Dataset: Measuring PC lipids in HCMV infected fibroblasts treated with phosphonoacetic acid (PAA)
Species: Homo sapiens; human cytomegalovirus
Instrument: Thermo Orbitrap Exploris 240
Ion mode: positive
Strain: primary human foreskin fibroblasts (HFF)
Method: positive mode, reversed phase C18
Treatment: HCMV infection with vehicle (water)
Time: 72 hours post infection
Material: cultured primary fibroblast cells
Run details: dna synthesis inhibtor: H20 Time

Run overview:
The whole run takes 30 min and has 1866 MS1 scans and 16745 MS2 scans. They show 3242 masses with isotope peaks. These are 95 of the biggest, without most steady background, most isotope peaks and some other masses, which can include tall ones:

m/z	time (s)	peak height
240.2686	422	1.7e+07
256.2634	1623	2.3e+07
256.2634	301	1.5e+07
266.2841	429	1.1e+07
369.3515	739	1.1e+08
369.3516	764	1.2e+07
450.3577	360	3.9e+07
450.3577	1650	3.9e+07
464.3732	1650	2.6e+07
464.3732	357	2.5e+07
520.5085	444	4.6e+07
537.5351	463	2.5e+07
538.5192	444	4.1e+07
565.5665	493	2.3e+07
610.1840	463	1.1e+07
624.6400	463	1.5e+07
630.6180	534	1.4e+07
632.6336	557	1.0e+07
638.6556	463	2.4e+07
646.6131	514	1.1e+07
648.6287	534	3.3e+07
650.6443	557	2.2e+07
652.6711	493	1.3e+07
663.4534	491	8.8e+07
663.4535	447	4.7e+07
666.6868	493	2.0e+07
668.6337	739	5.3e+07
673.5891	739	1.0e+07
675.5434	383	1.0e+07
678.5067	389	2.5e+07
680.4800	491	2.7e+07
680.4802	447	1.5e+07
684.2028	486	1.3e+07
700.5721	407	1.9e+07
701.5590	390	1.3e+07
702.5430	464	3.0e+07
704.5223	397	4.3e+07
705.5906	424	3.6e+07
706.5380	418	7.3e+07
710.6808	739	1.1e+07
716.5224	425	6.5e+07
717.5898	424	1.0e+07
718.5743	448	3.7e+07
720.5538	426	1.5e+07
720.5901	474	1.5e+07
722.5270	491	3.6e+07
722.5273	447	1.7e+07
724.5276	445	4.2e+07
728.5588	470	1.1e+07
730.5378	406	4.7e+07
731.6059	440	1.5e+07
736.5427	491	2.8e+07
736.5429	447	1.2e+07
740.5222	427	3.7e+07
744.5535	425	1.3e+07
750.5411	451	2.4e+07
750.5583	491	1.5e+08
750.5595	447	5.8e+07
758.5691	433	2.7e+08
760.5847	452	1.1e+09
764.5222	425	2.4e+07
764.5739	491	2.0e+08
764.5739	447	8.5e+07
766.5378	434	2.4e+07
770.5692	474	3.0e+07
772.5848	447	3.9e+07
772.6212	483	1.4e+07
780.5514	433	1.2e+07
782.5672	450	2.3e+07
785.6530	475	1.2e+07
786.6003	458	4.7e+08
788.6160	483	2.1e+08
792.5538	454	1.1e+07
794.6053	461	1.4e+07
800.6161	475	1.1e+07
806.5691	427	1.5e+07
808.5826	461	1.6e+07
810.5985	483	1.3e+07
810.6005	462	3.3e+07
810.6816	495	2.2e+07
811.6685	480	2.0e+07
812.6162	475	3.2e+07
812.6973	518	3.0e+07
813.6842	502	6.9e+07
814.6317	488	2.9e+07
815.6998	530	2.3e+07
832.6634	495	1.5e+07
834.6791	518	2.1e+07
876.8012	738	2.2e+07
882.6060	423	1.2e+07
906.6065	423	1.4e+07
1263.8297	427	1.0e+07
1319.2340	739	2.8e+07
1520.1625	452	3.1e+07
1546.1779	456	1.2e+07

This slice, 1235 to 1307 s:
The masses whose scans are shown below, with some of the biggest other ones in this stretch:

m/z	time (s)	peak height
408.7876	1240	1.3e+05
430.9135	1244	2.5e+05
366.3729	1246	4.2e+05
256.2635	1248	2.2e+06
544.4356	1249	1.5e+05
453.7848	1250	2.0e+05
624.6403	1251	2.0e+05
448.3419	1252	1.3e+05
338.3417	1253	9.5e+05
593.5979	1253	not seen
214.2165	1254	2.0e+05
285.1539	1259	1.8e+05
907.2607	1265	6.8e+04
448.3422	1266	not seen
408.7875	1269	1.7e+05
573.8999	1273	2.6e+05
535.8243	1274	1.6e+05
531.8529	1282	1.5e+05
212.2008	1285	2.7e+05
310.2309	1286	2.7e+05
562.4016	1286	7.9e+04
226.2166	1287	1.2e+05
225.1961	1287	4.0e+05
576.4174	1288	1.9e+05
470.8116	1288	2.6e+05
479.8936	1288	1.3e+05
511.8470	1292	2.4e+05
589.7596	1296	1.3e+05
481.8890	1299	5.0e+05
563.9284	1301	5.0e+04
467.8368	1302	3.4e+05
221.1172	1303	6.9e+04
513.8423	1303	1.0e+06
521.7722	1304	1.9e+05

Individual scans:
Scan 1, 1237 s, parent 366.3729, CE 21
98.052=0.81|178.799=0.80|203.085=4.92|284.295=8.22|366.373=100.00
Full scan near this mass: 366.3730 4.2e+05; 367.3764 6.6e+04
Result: Tentative composition C24H48NO+.
Assigned peaks: m/z 284.295 C18H38NO+ (loss of C6H10); m/z 366.373 precursor

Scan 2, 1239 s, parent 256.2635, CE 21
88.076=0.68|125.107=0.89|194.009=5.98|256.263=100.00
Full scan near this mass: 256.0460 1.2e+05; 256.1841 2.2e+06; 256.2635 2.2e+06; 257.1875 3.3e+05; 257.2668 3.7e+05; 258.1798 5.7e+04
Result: Ion formula C16H34NO+; adduct and structure open. Possibly formed in the source. The spectrum may be mixed.

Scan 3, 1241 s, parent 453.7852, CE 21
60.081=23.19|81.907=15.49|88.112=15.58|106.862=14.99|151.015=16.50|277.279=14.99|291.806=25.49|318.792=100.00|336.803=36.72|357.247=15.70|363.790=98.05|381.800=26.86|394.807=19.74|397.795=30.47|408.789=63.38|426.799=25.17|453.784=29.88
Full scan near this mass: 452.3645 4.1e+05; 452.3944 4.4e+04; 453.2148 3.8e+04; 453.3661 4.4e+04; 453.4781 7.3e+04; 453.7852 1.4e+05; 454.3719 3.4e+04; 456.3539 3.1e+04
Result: Reads as inorganic or metal-containing ion. The spectrum may be mixed.

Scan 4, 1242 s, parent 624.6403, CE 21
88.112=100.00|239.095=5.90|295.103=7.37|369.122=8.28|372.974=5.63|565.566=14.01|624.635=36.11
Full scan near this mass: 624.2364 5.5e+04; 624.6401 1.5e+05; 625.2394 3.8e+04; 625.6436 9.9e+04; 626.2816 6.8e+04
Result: Ranked ion formulas (unconfirmed): C39H82N3O2+ 0.16. Mass differences fit C3H9N to 565.566.

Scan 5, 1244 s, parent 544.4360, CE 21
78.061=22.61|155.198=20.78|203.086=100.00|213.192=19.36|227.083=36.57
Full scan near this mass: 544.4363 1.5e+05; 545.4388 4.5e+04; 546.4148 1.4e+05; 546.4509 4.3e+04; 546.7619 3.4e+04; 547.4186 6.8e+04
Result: Tentative composition C34H58NO4+.
Assigned peaks: m/z 203.086 C16H11+

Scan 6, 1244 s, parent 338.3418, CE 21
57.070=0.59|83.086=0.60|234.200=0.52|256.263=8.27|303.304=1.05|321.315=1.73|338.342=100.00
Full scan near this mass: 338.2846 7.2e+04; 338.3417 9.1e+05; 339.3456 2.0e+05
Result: Likely formula C22H43NO ([M+H]+, ion C22H44NO+).
Assigned peaks: m/z 57.070 C4H9+; m/z 83.086 C6H11+; m/z 256.263 C16H34NO+ (loss of C6H10); m/z 303.304 C22H39+ (loss of H2O + NH3); m/z 321.315 C22H41O+ (loss of NH3); m/z 338.342 precursor
Candidates for C22H43NO [M+H]+, with the chance of each: N-cyclohexylhexadecanamide, CCCCCCCCCCCCCCCC(=O)NC1CCCCC1 (11%); none of these (89%)

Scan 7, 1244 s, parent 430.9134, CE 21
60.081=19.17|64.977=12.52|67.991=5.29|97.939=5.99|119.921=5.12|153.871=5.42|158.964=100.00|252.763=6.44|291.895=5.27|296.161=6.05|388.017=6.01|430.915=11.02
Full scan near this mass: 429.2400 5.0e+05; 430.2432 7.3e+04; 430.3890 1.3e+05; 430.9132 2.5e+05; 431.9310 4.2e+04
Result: Reads as salt cluster ion. This scan alone may not settle the call.

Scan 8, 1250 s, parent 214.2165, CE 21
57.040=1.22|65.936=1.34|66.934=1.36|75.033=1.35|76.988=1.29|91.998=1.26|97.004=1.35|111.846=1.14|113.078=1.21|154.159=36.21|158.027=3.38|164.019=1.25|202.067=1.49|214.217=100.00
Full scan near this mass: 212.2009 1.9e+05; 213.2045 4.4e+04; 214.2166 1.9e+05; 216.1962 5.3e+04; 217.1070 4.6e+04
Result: Ion formula C13H28NO+; adduct and structure open. This scan alone may not settle the call.
Assigned peaks: m/z 154.159 C10H20N+ (loss of C3H8O); m/z 214.217 precursor

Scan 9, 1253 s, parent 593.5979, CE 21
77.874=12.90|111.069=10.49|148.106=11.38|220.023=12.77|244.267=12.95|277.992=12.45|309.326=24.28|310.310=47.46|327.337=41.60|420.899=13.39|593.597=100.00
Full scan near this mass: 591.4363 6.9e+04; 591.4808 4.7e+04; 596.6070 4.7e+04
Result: [M+H]+ of C38H76N2O2; a weak lead is CCCCCCCCCCCCCCCCCC(=O)NCCNC(=O)CCCCCCCCCCCCCCCCC or something close to it.
Assigned peaks: m/z 309.326 C20H41N2+; m/z 310.310 C20H40NO+; m/z 327.337 C20H43N2O+; m/z 593.597 precursor

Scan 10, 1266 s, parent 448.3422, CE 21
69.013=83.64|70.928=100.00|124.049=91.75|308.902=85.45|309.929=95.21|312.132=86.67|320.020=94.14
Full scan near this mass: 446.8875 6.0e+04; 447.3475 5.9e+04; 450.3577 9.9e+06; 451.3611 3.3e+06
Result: Tentative composition C27H46NO4+. Much of the strong signal is not assigned to this ion.

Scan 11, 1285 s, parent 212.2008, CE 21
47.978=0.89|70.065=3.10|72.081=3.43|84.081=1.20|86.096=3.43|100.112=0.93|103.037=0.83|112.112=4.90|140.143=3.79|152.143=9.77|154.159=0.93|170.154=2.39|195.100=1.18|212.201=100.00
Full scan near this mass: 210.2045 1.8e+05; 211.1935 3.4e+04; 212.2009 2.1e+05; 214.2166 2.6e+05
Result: Ion formula C13H26NO+; adduct and structure open.
Assigned peaks: m/z 70.065 C4H8N+; m/z 72.081 C4H10N+; m/z 84.081 C5H10N+; m/z 86.096 C5H12N+; m/z 100.112 C6H14N+; m/z 112.112 C7H14N+; m/z 140.143 C9H18N+ (loss of C4H8O); m/z 152.143 C10H18N+ (loss of C3H8O); m/z 154.159 C10H20N+ (loss of C3H6O); m/z 170.154 C10H20NO+ (loss of C3H6); m/z 212.201 precursor

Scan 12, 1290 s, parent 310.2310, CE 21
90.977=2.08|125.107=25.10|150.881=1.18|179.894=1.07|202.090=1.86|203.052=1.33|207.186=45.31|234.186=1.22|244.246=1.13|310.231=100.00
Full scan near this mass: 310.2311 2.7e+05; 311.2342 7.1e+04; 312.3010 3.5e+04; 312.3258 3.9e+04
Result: [M+H]+ of C17H31N3S; best candidate, uncertain: N,N'-dicyclohexylthiomorpholine-4-carboximidamide, C1CCC(N=C(NC2CCCCC2)N2CCSCC2)CC1. This scan alone may not settle the call.
Assigned peaks: m/z 125.107 C7H13N2+; m/z 207.186 C13H23N2+; m/z 310.231 precursor
Candidates for C17H31N3S [M+H]+, with the chance of each: N,N'-dicyclohexylthiomorpholine-4-carboximidamide, C1CCC(N=C(NC2CCCCC2)N2CCSCC2)CC1 (52%); none of these (48%)

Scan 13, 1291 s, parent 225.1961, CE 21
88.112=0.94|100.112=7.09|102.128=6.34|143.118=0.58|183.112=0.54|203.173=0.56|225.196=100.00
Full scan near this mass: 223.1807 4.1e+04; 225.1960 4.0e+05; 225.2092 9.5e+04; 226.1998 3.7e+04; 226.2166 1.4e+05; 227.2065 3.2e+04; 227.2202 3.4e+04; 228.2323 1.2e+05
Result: Dicyclohexylurea, O=C(NC1CCCCC1)NC1CCCCC1; C13H24N2O, [M+H]+. No standard was run. Class: Organic carbonic acids and derivatives.
Assigned peaks: m/z 88.112 C5H14N+; m/z 100.112 C6H14N+; m/z 102.128 C6H16N+; m/z 143.118 C7H15N2O+ (loss of C6H10); m/z 225.196 precursor
Candidates for C13H24N2O [M+H]+, with the chance of each: Dicyclohexylurea, O=C(NC1CCCCC1)NC1CCCCC1 (92%); none of these (8%)

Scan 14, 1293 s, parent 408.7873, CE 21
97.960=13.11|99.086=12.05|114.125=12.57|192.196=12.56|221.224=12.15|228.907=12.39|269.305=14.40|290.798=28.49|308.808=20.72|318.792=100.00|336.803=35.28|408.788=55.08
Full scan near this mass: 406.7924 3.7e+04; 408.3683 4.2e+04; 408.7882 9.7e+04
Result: Reads as inorganic or metal-containing ion.

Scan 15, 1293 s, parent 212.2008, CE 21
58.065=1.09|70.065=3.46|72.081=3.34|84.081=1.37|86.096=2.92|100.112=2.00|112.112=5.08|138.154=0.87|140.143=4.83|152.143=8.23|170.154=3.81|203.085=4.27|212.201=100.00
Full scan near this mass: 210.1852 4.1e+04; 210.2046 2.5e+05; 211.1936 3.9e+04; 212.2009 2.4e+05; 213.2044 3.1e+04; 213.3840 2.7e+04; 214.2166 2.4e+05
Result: Ion formula C13H26NO+; adduct and structure open.
Assigned peaks: m/z 58.065 C3H8N+; m/z 70.065 C4H8N+; m/z 72.081 C4H10N+; m/z 84.081 C5H10N+; m/z 86.096 C5H12N+; m/z 100.112 C6H14N+; m/z 112.112 C7H14N+; m/z 140.143 C9H18N+ (loss of C4H8O); m/z 152.143 C10H18N+ (loss of C3H8O); m/z 170.154 C10H20NO+ (loss of C3H6); m/z 212.201 precursor

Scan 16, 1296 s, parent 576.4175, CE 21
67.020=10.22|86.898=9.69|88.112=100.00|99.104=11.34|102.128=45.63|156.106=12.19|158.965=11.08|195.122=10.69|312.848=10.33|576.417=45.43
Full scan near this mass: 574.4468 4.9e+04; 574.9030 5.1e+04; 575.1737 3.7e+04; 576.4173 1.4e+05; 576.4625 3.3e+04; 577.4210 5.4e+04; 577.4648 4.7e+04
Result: Unassigned.

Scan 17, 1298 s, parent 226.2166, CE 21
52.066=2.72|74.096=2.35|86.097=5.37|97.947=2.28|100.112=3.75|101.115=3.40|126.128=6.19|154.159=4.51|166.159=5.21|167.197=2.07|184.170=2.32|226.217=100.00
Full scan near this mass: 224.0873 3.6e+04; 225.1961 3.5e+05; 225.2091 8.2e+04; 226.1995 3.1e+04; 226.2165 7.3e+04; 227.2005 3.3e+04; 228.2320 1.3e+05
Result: Tentative composition C14H28NO+.
Assigned peaks: m/z 74.096 C4H12N+; m/z 86.097 C5H12N+; m/z 100.112 C6H14N+; m/z 126.128 C8H16N+; m/z 154.159 C10H20N+ (loss of C4H8O); m/z 166.159 C11H20N+ (loss of C3H8O); m/z 184.170 C11H22NO+ (loss of C3H6); m/z 226.217 precursor

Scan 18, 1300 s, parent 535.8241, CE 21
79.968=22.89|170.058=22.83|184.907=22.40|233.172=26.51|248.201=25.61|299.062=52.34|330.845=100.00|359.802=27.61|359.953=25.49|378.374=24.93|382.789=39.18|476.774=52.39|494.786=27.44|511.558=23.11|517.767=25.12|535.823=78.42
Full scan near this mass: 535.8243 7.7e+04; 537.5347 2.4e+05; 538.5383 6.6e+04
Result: Reads as inorganic or metal-containing ion.

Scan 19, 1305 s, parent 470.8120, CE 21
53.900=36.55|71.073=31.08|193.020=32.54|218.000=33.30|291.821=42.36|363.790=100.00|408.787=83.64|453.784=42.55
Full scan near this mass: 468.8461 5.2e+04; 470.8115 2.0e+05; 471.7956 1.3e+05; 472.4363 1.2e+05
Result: Reads as inorganic or metal-containing ion.

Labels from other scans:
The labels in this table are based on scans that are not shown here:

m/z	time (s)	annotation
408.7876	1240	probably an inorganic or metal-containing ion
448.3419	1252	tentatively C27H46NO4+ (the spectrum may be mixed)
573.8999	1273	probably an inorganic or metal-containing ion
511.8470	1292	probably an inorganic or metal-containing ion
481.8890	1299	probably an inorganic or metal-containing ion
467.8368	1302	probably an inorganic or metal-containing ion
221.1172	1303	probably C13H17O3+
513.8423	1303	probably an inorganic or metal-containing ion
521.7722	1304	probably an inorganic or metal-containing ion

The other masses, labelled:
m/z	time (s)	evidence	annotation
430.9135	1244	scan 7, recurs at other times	probably a salt cluster ion (perhaps background, or a peak's tail)
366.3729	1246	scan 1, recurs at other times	tentatively C24H48NO+ (perhaps background, or a peak's tail)
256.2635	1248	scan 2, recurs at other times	probably C16H34NO+ (the spectrum may be mixed) (perhaps background, or a peak's tail)
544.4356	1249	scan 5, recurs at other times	tentatively C34H58NO4+ (perhaps background, or a peak's tail)
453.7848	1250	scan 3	probably an inorganic or metal-containing ion
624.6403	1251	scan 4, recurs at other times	unlabelled (perhaps background, or a peak's tail)
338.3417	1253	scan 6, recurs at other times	probably C22H43NO [M+H]+ (perhaps background, or a peak's tail)
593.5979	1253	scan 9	tentatively CCCCCCCCCCCCCCCCCC(=O)NCCNC(=O)CCCCCCCCCCCCCCCCC or an isomer, C38H76N2O2 [M+H]+, usually a lab contaminant (not in the survey scan, so doubtful)
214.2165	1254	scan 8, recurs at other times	probably C13H28NO+ (perhaps background, or a peak's tail)
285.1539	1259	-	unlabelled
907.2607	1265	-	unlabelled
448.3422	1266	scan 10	tentatively C27H46NO4+ (the spectrum may be mixed) (not in the survey scan, so doubtful)
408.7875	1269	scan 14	probably an inorganic or metal-containing ion
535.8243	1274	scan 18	probably an inorganic or metal-containing ion
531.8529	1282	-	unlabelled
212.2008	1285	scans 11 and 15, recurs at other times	C13H26NO+ (perhaps background, or a peak's tail)
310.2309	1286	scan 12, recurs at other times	tentatively N,N'-dicyclohexylthiomorpholine-4-carboximidamide, C17H31N3S [M+H]+ (perhaps background, or a peak's tail)
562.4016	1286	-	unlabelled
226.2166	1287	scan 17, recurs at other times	tentatively C14H28NO+ (perhaps background, or a peak's tail)
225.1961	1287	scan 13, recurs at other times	Dicyclohexylurea, C13H24N2O [M+H]+, usually a lab contaminant (perhaps background, or a peak's tail)
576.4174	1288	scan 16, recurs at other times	unlabelled (perhaps background, or a peak's tail)
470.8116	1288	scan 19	probably an inorganic or metal-containing ion
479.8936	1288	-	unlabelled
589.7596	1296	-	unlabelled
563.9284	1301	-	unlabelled